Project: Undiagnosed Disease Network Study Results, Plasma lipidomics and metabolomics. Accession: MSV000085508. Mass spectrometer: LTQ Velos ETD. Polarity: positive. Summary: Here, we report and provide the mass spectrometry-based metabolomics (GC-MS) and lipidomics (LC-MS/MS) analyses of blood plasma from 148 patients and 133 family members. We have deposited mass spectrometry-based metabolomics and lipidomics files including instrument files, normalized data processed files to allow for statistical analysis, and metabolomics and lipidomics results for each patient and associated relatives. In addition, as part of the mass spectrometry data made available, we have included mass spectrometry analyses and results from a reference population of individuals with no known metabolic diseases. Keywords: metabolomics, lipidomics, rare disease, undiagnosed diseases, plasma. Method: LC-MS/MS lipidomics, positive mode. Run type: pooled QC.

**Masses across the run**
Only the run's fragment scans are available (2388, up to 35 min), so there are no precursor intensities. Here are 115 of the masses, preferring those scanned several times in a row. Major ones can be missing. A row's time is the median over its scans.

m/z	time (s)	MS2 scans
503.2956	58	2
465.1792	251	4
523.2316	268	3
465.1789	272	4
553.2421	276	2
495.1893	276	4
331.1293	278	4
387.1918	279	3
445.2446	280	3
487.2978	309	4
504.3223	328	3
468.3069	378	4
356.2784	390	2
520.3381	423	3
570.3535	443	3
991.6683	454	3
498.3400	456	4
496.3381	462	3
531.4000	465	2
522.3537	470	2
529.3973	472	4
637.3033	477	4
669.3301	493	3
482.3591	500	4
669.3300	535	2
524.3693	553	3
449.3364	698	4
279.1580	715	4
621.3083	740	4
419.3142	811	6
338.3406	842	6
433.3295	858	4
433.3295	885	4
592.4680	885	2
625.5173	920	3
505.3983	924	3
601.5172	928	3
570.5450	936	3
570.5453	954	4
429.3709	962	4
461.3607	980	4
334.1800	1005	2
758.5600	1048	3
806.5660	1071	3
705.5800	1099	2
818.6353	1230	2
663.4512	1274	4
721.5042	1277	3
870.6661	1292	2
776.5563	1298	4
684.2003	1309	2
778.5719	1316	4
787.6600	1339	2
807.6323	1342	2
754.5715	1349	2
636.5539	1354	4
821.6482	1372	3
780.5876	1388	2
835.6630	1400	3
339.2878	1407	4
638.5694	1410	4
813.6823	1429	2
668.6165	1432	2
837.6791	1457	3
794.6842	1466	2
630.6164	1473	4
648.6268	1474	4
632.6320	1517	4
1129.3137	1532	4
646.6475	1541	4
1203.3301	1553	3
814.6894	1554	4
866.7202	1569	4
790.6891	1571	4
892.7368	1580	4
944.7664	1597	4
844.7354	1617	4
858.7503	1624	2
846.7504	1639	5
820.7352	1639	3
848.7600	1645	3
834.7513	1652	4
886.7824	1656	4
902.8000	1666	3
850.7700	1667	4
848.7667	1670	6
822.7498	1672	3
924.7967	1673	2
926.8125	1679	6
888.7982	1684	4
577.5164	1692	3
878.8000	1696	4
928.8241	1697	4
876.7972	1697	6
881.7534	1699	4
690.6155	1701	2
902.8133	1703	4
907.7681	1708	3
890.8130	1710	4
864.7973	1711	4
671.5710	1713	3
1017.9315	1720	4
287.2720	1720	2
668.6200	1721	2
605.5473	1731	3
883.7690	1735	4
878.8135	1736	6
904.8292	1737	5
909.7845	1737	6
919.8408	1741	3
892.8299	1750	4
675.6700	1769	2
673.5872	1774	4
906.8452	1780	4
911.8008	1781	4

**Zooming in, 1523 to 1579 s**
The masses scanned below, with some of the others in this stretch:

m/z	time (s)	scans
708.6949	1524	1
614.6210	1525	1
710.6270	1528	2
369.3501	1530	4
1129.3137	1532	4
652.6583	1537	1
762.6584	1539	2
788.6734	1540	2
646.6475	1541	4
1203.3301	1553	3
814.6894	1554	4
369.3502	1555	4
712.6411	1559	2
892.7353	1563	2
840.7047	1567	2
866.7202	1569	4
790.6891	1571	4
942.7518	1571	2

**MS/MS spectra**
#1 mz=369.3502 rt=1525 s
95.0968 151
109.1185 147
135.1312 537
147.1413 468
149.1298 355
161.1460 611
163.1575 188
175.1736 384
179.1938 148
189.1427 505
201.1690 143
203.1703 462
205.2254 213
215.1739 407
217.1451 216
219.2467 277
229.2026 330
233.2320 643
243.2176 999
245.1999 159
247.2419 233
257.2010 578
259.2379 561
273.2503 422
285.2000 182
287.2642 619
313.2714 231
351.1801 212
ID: The ion is C27H45+. This scan alone may not settle the call. Much of the strong signal is not assigned to this ion.

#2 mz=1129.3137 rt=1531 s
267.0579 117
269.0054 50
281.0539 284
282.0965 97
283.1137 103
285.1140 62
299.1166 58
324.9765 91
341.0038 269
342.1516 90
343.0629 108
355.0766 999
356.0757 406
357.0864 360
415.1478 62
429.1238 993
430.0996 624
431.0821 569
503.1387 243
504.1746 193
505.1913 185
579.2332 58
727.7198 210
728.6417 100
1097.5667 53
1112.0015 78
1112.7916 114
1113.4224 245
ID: Likely siloxane background ion. This scan alone may not settle the call.

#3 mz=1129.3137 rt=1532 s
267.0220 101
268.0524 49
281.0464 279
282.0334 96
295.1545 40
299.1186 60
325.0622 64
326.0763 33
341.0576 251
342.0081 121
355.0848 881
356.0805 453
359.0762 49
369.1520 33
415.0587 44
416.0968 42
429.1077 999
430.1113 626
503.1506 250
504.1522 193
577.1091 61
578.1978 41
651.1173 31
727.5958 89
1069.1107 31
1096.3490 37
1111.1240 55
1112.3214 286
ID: Likely siloxane background ion. This scan alone may not settle the call.

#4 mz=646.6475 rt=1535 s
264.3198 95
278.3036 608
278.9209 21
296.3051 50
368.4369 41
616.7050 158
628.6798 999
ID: The ion is C43H84NO2+. This scan alone may not settle the call. Much of the strong signal is not assigned to this ion.

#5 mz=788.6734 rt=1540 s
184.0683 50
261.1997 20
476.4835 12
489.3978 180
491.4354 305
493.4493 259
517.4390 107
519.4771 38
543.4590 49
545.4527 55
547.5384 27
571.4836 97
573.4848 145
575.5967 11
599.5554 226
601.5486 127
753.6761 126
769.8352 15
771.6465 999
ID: Mass differences fit NH3 to 771.6465. Ion formula probably C49H90NO6+.

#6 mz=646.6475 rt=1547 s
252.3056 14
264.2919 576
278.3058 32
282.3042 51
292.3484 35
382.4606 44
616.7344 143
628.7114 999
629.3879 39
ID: The ion is C43H84NO2+. This scan alone may not settle the call. Much of the strong signal is not assigned to this ion.

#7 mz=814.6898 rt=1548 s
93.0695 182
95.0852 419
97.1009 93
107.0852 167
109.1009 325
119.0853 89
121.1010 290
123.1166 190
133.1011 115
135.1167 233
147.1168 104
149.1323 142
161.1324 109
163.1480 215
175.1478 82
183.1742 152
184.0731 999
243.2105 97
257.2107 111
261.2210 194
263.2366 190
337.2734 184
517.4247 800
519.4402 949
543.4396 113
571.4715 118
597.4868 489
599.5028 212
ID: triacylglycerol; TG 48:5; C51H88O6; [M+NH4]+.

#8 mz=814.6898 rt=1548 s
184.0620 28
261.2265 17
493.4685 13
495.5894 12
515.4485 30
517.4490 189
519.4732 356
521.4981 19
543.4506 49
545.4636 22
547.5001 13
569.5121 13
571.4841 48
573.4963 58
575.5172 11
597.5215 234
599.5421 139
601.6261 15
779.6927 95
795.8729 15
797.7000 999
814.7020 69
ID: Ion formula probably C51H92NO6+. Much of the strong signal is not assigned to this ion.

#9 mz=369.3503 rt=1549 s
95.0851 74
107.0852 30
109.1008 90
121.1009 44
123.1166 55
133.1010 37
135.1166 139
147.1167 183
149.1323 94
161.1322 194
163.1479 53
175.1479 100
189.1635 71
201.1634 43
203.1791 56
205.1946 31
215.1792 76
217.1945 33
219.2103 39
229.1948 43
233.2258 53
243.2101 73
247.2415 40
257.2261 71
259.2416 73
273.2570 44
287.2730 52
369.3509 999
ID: The ion is C27H45+.

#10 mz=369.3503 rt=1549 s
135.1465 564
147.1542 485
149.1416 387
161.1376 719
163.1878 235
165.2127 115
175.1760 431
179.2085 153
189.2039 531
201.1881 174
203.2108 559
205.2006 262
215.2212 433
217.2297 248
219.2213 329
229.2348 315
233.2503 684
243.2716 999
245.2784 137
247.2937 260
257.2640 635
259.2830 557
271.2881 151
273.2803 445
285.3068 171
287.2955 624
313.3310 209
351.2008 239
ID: The ion is C27H45+. This scan alone may not settle the call. Much of the strong signal is not assigned to this ion.

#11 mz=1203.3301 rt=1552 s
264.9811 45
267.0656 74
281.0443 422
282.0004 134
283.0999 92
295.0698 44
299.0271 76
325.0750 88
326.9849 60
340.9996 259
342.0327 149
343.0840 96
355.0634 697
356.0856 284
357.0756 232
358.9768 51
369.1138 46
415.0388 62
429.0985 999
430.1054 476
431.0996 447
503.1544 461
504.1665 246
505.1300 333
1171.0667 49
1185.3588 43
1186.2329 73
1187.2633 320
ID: Likely siloxane background ion. This scan alone may not settle the call.

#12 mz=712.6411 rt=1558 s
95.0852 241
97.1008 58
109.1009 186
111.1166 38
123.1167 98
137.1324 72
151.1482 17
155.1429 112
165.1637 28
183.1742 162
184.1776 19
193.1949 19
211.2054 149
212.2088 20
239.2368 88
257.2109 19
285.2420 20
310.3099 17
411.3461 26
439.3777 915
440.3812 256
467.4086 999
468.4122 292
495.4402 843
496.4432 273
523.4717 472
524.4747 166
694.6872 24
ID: [M+NH4]+ of TG 40:0, C43H82O6 (rule-based lipid annotation).

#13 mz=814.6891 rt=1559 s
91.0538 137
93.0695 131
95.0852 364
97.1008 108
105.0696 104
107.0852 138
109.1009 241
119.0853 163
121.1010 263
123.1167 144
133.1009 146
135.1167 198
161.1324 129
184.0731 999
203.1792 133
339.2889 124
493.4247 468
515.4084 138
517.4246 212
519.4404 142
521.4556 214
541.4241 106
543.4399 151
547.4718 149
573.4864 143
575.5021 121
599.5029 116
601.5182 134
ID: Tentative: TG 48:5 (C51H88O6, [M+NH4]+). Sum composition; the individual chains are not resolved.

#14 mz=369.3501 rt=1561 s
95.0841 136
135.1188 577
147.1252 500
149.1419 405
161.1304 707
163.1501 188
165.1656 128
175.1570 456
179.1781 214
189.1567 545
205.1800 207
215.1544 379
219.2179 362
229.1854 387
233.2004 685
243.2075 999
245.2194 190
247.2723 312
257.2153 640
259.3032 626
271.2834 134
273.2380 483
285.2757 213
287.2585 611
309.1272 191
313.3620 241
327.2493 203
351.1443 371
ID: The ion is C27H45+. This scan alone may not settle the call. Much of the strong signal is not assigned to this ion.

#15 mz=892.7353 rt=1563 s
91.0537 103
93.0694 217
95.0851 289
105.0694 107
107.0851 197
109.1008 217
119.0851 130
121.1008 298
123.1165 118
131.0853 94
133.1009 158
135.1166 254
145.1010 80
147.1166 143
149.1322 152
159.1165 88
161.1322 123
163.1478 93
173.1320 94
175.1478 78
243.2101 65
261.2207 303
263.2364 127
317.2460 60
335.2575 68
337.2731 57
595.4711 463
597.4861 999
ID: Lipid: TG 54:8 (C57H94O6, [M+NH4]+).

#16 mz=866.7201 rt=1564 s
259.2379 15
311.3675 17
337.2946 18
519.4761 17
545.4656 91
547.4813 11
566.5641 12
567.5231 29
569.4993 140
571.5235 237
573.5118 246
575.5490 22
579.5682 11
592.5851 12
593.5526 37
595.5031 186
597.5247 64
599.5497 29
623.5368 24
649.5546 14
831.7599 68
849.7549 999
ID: Ion formula probably C55H96NO6+. This scan alone may not settle the call. Much of the strong signal is not assigned to this ion.

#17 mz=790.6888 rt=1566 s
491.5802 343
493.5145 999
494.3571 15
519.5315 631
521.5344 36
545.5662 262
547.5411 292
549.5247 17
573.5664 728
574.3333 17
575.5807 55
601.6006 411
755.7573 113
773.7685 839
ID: Ion formula probably C49H92NO6+. This scan alone may not settle the call.

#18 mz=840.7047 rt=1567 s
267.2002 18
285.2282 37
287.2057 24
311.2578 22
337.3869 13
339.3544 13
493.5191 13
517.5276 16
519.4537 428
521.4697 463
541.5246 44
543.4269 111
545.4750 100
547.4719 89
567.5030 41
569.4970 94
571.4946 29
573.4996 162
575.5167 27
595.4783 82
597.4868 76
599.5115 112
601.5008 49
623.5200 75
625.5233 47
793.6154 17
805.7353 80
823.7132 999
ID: Ion formula probably C53H94NO6+. This scan alone may not settle the call.

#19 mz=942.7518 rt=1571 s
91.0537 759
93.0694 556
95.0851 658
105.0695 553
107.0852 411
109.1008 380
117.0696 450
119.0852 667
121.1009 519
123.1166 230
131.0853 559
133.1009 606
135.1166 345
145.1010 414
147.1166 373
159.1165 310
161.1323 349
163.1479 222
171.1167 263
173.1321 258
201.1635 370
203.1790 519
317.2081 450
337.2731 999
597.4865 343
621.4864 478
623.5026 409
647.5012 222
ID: triacylglycerol; TG 58:11; C61H96O6; [M+NH4]+.

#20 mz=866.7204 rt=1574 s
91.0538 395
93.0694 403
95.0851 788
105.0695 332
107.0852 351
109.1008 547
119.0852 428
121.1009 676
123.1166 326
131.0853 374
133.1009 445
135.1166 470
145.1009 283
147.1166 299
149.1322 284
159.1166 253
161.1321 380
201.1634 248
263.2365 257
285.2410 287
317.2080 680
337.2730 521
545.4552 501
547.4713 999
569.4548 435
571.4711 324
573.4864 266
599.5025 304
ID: triacylglycerol; TG 52:7; C55H92O6; [M+NH4]+.

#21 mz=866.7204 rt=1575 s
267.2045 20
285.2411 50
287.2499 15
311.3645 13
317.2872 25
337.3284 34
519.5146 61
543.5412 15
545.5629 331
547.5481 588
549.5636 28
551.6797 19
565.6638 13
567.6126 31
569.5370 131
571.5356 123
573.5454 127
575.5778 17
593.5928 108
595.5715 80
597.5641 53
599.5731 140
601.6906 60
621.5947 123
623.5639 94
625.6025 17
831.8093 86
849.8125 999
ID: Ion formula probably C55H96NO6+.

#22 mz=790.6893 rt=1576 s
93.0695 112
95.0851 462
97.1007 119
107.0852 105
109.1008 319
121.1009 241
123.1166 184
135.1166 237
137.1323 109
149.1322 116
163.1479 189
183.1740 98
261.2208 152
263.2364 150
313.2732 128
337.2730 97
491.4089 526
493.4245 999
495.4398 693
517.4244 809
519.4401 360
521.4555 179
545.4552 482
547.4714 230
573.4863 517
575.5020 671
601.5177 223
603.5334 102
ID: Level 3: TG 46:3 | C49H88O6 | [M+NH4]+.

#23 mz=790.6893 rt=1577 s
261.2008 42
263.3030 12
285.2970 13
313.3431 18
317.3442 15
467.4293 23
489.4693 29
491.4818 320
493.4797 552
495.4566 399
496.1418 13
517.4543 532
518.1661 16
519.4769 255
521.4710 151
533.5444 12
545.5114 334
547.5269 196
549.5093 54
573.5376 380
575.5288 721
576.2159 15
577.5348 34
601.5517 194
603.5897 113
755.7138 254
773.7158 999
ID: The ion is C49H92NO6+. This scan alone may not settle the call.

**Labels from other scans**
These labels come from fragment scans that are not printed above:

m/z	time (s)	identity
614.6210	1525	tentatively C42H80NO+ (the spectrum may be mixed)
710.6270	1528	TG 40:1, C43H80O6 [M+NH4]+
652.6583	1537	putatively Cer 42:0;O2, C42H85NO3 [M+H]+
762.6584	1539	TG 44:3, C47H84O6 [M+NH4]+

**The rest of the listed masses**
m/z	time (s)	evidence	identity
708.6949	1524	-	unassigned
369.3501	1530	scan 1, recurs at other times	probably C27H45+ (the spectrum may be mixed) (perhaps background, or a peak's tail)
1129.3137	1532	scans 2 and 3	probably a siloxane background ion
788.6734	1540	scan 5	tentatively C49H90NO6+
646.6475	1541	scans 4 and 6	probably C43H84NO2+ (the spectrum may be mixed)
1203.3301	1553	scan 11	probably a siloxane background ion
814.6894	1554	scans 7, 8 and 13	TG 48:5, C51H88O6 [M+NH4]+
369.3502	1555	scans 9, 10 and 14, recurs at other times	C27H45+ (perhaps background, or a peak's tail)
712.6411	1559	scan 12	TG 40:0, C43H82O6 [M+NH4]+
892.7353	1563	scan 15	TG 54:8, C57H94O6 [M+NH4]+
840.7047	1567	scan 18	tentatively C53H94NO6+
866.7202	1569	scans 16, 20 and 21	TG 52:7, C55H92O6 [M+NH4]+
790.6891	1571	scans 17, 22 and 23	TG 46:3, C49H88O6 [M+NH4]+
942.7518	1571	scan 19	TG 58:11, C61H96O6 [M+NH4]+